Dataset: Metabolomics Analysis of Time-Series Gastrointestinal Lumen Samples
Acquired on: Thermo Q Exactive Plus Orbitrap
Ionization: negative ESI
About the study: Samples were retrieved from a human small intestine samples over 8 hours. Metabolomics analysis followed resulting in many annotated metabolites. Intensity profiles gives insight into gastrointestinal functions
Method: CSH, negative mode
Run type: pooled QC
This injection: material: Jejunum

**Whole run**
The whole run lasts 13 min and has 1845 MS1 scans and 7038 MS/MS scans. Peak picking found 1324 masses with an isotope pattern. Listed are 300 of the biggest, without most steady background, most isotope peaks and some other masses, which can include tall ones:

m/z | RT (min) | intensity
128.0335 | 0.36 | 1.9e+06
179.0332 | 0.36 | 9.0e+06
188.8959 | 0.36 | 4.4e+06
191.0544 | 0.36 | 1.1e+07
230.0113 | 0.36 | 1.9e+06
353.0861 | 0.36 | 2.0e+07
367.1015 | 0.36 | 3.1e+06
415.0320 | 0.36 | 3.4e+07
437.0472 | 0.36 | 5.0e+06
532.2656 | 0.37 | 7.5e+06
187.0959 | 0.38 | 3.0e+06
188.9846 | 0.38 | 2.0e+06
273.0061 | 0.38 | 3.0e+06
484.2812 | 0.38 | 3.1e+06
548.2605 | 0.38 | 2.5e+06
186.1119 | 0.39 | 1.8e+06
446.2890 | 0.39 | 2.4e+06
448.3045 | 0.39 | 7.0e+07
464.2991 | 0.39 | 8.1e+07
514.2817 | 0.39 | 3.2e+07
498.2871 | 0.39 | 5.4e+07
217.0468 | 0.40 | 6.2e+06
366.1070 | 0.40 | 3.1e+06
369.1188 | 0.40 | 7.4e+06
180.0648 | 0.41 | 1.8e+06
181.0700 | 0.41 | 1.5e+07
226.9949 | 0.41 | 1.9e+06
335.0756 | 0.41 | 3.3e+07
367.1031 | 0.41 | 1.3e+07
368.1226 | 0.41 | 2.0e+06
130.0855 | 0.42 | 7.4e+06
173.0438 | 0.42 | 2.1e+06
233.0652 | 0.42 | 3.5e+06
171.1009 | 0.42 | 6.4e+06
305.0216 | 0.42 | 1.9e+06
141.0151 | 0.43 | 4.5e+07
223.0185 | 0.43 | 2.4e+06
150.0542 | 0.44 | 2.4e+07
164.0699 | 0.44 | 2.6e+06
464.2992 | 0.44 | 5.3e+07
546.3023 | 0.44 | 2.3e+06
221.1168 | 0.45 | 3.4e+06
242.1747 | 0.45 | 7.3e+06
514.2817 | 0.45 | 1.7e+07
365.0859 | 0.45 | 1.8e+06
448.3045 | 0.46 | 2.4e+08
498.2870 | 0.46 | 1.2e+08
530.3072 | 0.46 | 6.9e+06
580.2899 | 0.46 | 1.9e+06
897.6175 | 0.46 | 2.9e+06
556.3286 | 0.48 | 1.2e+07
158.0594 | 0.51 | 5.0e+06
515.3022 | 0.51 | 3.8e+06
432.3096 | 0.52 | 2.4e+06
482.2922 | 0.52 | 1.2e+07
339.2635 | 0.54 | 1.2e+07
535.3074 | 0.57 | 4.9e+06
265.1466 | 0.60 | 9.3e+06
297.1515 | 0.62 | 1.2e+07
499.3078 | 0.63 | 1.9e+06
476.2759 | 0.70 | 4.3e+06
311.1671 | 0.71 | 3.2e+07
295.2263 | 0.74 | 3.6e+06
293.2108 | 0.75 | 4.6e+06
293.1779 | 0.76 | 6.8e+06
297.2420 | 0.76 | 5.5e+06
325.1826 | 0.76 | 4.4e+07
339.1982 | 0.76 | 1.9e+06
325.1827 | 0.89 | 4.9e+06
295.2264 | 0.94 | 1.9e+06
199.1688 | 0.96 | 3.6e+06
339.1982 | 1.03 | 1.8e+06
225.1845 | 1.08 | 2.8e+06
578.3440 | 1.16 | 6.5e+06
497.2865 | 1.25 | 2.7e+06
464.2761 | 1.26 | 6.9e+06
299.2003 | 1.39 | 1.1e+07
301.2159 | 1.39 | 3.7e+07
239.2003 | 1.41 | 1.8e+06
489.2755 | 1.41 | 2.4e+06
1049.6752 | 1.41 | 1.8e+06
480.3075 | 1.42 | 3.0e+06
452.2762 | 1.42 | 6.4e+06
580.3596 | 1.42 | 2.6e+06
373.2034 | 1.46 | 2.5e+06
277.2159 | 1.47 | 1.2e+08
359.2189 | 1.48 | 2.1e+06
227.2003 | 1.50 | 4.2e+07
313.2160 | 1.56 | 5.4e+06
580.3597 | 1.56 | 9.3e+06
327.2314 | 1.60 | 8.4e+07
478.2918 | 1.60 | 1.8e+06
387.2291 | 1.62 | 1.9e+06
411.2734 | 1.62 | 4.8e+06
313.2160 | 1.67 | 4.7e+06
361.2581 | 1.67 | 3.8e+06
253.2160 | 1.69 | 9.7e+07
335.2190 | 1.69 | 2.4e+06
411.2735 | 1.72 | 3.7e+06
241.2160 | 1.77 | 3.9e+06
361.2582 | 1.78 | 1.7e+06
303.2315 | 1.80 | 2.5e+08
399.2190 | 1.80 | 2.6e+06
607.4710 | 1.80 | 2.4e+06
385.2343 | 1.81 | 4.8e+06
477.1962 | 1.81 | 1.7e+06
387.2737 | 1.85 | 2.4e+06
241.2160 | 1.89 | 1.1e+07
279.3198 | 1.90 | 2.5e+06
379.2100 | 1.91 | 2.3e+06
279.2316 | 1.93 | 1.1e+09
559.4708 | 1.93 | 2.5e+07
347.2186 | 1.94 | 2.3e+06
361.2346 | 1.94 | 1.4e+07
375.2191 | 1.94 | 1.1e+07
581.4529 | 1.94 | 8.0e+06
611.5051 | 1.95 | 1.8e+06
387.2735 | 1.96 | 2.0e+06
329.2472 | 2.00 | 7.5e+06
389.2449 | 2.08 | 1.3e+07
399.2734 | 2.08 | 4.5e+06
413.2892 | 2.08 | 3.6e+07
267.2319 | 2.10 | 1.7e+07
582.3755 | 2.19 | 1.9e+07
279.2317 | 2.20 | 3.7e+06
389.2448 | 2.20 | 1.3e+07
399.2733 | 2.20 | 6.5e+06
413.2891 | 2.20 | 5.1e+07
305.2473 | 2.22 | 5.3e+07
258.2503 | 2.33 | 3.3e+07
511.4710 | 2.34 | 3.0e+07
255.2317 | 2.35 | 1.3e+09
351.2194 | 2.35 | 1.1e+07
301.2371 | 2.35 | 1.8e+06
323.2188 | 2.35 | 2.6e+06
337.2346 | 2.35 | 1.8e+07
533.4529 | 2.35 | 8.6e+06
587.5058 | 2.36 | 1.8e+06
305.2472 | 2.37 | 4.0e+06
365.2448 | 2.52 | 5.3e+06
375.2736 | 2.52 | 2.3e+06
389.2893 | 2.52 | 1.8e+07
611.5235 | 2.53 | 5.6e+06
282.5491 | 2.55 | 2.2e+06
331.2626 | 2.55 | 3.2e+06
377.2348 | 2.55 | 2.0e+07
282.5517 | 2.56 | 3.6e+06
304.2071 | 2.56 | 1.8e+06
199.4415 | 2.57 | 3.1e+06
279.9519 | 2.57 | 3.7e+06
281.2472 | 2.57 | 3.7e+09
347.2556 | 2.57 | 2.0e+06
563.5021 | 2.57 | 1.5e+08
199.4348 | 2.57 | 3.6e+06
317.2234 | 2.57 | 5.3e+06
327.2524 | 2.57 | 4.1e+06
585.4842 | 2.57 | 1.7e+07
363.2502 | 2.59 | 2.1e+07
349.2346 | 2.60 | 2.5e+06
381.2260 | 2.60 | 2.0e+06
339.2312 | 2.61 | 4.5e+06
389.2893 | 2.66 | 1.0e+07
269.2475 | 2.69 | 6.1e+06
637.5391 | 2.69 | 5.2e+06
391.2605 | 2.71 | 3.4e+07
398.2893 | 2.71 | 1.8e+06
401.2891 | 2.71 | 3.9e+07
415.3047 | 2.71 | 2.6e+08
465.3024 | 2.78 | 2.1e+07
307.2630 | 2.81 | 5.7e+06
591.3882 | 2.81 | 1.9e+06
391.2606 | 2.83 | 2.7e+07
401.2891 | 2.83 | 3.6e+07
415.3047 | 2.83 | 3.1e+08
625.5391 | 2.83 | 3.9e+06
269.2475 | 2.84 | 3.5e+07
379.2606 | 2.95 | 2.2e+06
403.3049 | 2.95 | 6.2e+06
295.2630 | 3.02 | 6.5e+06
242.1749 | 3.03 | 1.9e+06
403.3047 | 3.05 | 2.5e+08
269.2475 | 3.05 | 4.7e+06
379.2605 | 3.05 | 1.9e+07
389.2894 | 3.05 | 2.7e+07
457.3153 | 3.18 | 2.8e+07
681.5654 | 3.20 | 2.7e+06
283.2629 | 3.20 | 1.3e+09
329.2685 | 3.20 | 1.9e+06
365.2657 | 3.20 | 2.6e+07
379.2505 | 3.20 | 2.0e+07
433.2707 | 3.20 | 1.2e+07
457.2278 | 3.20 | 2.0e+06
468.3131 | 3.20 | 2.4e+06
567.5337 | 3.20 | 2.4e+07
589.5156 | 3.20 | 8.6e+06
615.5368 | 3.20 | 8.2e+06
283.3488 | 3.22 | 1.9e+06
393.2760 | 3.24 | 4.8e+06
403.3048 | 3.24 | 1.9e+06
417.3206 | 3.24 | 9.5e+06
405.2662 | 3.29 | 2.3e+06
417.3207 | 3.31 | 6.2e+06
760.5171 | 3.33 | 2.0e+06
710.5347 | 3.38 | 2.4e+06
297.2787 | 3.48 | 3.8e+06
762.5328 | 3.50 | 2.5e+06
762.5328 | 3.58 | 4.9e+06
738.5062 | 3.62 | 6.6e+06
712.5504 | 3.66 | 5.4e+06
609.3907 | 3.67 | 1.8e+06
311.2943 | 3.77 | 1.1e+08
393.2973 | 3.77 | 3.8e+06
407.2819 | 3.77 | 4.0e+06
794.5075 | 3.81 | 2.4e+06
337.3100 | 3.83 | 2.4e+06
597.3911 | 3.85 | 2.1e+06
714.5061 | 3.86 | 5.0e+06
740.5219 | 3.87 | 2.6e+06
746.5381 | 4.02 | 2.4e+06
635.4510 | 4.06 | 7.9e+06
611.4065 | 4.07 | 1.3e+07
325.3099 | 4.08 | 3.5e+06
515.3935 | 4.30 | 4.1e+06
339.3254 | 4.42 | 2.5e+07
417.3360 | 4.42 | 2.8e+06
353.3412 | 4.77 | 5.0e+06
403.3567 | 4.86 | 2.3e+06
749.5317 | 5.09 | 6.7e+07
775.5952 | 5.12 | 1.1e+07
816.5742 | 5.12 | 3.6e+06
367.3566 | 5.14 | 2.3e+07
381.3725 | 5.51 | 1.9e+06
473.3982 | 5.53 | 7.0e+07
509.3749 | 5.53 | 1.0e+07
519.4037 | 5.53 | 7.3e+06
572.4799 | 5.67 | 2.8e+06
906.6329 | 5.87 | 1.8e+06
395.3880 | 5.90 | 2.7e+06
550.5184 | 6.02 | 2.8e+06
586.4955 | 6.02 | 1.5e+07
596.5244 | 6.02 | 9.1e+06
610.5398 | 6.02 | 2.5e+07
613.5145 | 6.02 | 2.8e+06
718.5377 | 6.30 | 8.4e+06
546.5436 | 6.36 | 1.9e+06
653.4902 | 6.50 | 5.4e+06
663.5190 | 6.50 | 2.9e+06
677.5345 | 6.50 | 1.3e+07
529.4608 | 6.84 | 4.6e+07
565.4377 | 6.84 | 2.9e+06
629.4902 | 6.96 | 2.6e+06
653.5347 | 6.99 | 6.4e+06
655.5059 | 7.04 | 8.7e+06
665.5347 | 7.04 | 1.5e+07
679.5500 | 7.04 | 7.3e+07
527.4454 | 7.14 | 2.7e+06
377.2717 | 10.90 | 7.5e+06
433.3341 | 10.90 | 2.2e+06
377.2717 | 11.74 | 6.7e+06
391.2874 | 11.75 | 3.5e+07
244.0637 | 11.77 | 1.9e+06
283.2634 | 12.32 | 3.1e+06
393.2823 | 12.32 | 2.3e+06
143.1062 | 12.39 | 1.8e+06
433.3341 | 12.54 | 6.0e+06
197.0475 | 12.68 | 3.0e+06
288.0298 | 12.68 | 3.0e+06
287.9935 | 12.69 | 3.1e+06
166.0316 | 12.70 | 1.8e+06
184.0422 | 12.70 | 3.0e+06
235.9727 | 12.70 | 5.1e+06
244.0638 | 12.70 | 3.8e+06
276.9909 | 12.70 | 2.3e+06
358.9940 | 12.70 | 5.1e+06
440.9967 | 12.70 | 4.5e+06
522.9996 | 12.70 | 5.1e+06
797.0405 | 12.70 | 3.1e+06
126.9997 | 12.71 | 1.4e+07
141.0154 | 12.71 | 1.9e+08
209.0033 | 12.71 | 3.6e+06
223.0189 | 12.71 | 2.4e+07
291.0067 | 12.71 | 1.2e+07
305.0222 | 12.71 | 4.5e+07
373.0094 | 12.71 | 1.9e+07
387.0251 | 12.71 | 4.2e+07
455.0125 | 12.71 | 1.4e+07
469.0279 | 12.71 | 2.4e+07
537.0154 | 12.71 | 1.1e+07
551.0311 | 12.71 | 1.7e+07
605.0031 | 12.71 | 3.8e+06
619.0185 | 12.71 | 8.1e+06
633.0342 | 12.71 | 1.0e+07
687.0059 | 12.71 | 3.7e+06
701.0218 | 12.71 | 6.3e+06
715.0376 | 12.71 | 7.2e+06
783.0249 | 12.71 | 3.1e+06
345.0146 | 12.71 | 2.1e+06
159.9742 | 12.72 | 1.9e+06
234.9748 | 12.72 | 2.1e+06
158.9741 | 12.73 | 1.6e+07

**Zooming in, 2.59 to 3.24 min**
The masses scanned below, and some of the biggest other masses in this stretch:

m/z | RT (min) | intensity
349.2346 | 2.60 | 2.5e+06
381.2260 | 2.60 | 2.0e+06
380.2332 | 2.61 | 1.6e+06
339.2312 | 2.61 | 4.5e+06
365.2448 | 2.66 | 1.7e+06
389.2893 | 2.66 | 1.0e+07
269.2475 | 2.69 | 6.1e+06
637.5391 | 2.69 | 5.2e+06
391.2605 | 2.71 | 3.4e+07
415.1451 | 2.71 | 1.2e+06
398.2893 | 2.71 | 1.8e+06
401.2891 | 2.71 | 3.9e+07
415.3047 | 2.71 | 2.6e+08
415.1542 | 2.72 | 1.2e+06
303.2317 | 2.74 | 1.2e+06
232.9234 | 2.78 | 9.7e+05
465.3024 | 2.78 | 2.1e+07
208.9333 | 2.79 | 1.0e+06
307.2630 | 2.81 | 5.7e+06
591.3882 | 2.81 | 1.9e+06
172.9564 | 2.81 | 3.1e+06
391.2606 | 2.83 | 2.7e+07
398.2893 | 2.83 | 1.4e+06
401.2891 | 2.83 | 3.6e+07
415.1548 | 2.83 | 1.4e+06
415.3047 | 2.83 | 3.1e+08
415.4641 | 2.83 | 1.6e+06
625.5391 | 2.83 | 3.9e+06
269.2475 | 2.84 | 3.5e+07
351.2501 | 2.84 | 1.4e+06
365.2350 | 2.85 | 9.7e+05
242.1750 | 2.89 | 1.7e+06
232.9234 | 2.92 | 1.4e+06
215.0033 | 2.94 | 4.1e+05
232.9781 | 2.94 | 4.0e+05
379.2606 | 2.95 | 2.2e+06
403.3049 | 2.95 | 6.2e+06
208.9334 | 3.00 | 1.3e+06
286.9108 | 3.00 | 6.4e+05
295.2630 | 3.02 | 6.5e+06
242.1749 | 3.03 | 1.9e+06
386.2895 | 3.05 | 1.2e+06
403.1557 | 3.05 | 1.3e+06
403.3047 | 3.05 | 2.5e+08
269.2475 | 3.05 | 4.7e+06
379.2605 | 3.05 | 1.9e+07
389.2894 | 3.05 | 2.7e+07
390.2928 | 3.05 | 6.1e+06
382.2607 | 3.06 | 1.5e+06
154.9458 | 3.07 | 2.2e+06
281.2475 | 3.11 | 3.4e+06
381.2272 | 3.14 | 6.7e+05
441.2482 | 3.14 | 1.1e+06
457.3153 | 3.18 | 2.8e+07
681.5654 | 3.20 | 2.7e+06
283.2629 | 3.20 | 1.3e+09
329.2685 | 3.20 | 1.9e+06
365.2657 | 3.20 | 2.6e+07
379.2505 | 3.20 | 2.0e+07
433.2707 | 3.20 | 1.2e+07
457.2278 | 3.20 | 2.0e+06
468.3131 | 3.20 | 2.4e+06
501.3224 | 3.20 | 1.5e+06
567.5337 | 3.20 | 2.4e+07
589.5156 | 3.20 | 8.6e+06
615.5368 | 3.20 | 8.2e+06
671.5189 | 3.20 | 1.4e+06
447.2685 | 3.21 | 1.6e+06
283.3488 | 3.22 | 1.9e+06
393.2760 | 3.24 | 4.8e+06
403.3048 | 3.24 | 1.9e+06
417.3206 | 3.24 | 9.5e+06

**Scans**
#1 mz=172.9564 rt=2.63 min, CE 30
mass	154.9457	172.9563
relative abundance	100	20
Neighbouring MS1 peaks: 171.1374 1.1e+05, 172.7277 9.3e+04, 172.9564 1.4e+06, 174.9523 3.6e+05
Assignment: Ion formula C7H3Cl2O-; adduct and structure open. May be an in-source fragment.

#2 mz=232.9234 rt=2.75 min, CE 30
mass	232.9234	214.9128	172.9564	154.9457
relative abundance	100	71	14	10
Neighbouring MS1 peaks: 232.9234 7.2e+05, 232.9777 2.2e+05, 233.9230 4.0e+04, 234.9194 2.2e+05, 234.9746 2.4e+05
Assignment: Likely inorganic or metal-containing ion.

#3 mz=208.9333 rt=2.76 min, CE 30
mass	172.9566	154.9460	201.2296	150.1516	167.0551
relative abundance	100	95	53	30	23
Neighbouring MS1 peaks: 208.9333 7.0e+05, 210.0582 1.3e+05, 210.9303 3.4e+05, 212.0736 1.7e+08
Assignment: Likely inorganic or metal-containing ion.

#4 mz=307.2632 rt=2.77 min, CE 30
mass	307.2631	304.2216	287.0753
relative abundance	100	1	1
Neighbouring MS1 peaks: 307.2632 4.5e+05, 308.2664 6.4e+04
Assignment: Ion formula probably C20H35O2-. A better scan would help confirm this.

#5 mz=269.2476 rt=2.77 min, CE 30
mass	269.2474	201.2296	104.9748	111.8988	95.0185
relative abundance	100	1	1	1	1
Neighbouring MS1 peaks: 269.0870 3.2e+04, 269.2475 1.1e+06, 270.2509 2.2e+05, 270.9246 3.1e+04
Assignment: Ion formula C17H33O2-; adduct and structure open.

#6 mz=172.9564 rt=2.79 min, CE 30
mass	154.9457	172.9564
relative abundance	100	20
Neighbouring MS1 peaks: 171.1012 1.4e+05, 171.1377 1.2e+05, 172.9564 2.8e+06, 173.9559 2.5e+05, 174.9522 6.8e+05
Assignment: Ion formula probably C7H3Cl2O-. May be an in-source fragment.

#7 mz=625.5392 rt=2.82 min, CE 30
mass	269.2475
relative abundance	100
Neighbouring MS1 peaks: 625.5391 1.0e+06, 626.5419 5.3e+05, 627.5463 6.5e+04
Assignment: Ion formula probably C38H73O6-. A better scan would help confirm this.
Annotated peaks: 269.2475 = C17H33O2-

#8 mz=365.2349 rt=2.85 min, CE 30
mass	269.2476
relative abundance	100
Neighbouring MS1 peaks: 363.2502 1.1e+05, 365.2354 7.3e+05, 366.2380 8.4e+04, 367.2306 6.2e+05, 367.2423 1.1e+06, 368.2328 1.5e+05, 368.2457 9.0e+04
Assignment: Tentative formulas, best first: C18H37O5S- 0.67. The first would be C18H38O5S as [M-H]-.

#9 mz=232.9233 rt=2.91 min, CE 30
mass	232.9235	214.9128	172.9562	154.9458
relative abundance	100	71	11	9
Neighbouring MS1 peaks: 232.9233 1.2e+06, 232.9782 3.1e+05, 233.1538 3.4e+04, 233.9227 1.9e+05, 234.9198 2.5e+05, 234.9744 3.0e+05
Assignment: Likely inorganic or metal-containing ion.

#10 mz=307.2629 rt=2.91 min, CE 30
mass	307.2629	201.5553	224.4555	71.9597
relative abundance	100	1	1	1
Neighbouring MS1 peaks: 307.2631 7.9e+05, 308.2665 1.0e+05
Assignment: Ion formula probably C20H35O2-. A better scan would help confirm this.

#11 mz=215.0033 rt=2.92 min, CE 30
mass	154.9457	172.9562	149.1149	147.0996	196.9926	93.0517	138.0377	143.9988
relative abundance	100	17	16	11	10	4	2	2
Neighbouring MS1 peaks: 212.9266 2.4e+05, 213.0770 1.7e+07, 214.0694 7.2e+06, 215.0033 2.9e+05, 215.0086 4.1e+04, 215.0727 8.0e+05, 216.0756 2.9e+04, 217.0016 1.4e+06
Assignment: Tentative formulas, best first: C10H9Cl2O- 0.50; C9H9ClO2P- 0.12. The spectrum may be mixed.

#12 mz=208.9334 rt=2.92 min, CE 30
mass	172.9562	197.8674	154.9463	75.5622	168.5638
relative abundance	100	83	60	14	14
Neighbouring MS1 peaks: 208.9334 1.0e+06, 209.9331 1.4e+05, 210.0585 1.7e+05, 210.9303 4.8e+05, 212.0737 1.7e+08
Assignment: Likely inorganic or metal-containing ion.

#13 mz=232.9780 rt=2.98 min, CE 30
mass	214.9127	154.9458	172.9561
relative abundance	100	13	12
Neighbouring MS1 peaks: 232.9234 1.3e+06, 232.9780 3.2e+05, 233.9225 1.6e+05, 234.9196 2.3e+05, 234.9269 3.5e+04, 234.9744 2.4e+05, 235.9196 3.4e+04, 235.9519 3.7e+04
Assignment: Likely inorganic or metal-containing ion. The spectrum may be mixed.

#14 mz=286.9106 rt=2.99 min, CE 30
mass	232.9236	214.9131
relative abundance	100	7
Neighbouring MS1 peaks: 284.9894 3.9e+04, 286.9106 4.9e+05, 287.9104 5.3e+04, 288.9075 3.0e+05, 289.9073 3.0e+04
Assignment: Tentative formulas, best first: C10H5BrClO3- 0.53. The first would be C10H6BrClO3 as [M-H]-.

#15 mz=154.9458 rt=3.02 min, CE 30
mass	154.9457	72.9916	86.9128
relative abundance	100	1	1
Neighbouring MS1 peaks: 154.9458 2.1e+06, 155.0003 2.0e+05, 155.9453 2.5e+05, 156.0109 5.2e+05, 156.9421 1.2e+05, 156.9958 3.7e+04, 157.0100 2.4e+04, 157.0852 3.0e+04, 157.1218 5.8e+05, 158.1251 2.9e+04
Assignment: Ion formula probably C7HCl2-. May be an in-source fragment.

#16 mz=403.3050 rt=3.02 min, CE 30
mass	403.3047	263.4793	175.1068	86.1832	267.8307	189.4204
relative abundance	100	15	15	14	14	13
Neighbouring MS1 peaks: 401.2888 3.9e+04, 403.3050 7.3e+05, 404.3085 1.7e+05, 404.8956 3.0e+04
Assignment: Ion formula probably C22H43O6-. A better scan would help confirm this.

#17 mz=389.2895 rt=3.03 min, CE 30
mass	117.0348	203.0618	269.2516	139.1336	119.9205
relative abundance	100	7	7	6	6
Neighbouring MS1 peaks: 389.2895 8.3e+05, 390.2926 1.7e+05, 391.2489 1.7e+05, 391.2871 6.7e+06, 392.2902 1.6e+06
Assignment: Comes out with scan 16, and together they fit one molecule, C20H40O4, as [M+CH3COO]- there and [M+HCOO]- here. So this ion is probably C21H41O6-.
Annotated peaks: 117.0348 = C8H5O-

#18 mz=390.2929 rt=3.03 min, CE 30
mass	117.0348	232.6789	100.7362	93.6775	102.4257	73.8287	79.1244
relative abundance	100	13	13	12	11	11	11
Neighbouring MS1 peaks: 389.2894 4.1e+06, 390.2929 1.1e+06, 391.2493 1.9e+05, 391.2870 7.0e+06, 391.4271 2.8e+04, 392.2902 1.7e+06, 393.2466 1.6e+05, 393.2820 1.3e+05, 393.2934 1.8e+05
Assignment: Ion formula probably C21H41O6-. The selected precursor is its M+1 isotope peak.

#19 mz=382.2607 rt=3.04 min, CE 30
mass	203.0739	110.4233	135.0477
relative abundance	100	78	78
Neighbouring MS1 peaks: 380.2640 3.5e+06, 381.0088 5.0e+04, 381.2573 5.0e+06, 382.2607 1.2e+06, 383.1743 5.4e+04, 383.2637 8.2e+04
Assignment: Ion formula probably C21H36NO5-. A better scan would help confirm this. Much of the strong signal is not assigned to this ion.

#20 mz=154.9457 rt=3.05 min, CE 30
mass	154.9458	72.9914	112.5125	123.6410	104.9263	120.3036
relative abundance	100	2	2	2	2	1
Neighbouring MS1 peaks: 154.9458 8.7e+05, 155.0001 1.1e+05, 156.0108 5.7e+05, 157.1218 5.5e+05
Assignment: Ion formula probably C7HCl2-. May be an in-source fragment.

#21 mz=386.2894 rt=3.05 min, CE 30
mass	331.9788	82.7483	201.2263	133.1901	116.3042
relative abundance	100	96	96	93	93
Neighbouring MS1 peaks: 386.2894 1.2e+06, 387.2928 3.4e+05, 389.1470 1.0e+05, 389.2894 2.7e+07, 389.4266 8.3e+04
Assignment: Ion formula probably C17H36N7O3-. A better scan would help confirm this. Much of the strong signal is not assigned to this ion.

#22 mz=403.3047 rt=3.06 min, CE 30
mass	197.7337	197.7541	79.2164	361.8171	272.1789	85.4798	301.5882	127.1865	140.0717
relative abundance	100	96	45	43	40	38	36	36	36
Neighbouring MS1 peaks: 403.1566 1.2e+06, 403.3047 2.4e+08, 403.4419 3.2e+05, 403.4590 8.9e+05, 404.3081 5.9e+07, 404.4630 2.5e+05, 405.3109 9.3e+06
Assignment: Ion formula probably C22H43O6-. A better scan would help confirm this. Much of the strong signal is not assigned to this ion.

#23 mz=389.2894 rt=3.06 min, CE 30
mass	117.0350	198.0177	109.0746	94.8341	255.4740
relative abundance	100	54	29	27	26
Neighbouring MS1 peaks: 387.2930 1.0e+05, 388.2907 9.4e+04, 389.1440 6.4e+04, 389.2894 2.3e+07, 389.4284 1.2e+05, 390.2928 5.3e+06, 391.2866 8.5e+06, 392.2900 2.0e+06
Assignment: Appears at about the same time as scan 16, and together they fit one molecule, C20H40O4, as [M+CH3COO]- there and [M+HCOO]- here. So this ion is probably C21H41O6-.

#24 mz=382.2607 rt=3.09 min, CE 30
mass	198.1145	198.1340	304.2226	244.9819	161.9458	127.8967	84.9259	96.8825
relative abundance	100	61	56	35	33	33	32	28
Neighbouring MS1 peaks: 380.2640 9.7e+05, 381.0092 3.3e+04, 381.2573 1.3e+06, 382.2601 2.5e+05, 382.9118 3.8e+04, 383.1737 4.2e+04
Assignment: Ion formula probably C21H36NO5-. A better scan would help confirm this. Much of the strong signal is not assigned to this ion.

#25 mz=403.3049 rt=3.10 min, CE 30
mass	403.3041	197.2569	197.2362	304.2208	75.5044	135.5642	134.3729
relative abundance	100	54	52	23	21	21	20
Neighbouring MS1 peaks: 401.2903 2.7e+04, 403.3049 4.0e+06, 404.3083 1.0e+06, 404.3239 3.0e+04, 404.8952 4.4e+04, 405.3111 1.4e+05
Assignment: Ion formula probably C22H43O6-. A better scan would help confirm this. Much of the strong signal is not assigned to this ion.

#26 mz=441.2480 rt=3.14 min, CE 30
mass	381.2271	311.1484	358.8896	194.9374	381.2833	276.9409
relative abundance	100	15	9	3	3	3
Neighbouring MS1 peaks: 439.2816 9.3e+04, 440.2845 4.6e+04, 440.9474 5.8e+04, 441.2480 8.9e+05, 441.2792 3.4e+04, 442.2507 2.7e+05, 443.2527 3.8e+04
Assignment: Tentative formulas, best first: C23H37O8- 0.80. The first would be C23H38O8 as [M-H]-. Under C23H37O8-: assigned product ions: 381.2271 C21H33O6-, 311.1484 C16H23O6-. Mass differences fit C2H4O2 to 381.2271.

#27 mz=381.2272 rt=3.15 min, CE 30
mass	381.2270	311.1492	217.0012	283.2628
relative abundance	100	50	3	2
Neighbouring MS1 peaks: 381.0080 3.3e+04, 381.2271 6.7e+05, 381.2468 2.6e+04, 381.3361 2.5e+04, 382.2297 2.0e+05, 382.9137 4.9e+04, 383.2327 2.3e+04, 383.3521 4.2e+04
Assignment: Ion formula probably C21H33O6-. This ion alone may not settle the call.
Annotated peaks: 381.2270 = C21H33O6- (precursor); 311.1492 = C16H23O6-

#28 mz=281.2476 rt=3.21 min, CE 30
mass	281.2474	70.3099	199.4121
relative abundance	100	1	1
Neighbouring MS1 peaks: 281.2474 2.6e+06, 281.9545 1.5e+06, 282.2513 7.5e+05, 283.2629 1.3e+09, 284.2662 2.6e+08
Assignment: Ion formula C18H33O2-; adduct and structure open. A better scan would help confirm this.

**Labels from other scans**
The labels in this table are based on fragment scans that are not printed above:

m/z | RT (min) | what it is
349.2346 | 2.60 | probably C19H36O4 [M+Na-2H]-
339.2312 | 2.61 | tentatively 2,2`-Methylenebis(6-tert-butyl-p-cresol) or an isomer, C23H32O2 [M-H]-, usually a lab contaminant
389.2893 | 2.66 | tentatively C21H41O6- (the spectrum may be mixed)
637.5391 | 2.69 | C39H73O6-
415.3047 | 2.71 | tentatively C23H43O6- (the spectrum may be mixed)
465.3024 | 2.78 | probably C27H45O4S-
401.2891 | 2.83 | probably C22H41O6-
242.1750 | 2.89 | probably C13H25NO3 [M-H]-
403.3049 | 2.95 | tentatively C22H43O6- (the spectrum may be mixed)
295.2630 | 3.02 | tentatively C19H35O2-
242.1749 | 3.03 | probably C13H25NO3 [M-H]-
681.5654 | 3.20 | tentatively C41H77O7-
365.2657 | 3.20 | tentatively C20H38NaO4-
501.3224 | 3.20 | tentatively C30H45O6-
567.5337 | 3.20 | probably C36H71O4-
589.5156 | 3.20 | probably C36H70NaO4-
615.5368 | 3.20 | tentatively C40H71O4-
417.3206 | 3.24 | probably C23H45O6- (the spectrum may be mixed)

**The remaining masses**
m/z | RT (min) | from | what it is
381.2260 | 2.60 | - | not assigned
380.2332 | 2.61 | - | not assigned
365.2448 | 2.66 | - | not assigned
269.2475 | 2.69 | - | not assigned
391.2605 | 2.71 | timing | probably [M+Cl]- of the molecule that gives 415.3047 (tentatively C21H40O4)
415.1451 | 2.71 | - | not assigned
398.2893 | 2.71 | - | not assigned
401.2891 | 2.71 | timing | probably [M+HCOO]- of the molecule that gives 415.3047 (tentatively C21H40O4)
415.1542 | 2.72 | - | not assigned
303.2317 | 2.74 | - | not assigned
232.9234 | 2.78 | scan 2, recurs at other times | probably an inorganic or metal-containing ion (perhaps background, or a peak's tail)
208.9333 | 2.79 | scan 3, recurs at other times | probably an inorganic or metal-containing ion (perhaps background, or a peak's tail)
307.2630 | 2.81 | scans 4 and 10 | tentatively C20H35O2-
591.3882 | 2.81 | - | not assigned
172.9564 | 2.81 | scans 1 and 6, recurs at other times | probably C7H3Cl2O- (perhaps background, or a peak's tail)
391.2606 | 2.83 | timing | probably [M+Cl]- of the molecule that gives 401.2891 (C21H40O4)
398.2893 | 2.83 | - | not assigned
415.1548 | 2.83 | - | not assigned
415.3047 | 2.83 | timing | probably [M+CH3COO]- of the molecule that gives 401.2891 (C21H40O4)
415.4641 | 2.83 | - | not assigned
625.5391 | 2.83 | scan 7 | tentatively C38H73O6-
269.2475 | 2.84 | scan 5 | probably C17H33O2-
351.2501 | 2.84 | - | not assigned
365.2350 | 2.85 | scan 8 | not assigned
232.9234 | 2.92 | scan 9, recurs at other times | probably an inorganic or metal-containing ion (perhaps background, or a peak's tail)
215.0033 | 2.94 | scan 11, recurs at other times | not assigned (perhaps background, or a peak's tail)
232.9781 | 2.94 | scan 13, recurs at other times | probably an inorganic or metal-containing ion (perhaps background, or a peak's tail)
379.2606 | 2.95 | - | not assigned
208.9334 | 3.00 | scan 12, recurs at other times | probably an inorganic or metal-containing ion (perhaps background, or a peak's tail)
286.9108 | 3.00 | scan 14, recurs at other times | not assigned (perhaps background, or a peak's tail)
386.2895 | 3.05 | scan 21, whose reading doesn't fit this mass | not assigned
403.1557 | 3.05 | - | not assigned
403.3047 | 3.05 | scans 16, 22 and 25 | tentatively C22H43O6-, which with 389.2894 and 379.2605 fits [M+CH3COO]- of C20H40O4
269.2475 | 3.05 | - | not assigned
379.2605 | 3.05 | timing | probably [M+Cl]- of the molecule that gives 403.3047 (tentatively C20H40O4)
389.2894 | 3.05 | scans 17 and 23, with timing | probably [M+HCOO]- of the molecule that gives 403.3047 (tentatively C20H40O4)
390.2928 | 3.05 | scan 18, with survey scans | probably an isotope peak of 389.2894
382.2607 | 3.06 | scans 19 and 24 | tentatively C21H36NO5- (the spectrum may be mixed)
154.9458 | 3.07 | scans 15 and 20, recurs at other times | tentatively C7HCl2- (perhaps background, or a peak's tail)
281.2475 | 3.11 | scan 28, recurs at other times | probably C18H33O2- (perhaps background, or a peak's tail)
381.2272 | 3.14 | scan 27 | tentatively C21H33O6-
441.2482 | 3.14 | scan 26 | not assigned
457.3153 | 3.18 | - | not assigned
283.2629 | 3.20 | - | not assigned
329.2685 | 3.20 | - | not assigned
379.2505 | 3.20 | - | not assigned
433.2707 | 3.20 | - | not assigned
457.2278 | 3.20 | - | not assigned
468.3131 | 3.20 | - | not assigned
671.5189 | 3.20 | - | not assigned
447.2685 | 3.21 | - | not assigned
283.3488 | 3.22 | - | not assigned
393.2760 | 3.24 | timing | probably [M+Cl]- of the molecule that gives 417.3206 (C21H42O4)
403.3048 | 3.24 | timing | probably [M+HCOO]- of the molecule that gives 417.3206 (C21H42O4)

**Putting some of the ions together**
- At 2.71 min, 3 masses probably come from one molecule, C21H40O4: 415.3047 [M+CH3COO]-, 401.2891 [M+HCOO]- and 391.2605 [M+Cl]-.
- At 2.83 min, 3 masses probably come from one molecule, C21H40O4: 401.2891 [M+HCOO]-, 415.3047 [M+CH3COO]- and 391.2606 [M+Cl]-.
- At 3.05 min, 3 masses probably come from one molecule, C20H40O4: 403.3047 [M+CH3COO]-, 389.2894 [M+HCOO]- and 379.2605 [M+Cl]-.
- At 3.24 min, 3 masses probably come from one molecule, C21H42O4: 417.3206 [M+CH3COO]-, 403.3048 [M+HCOO]- and 393.2760 [M+Cl]-.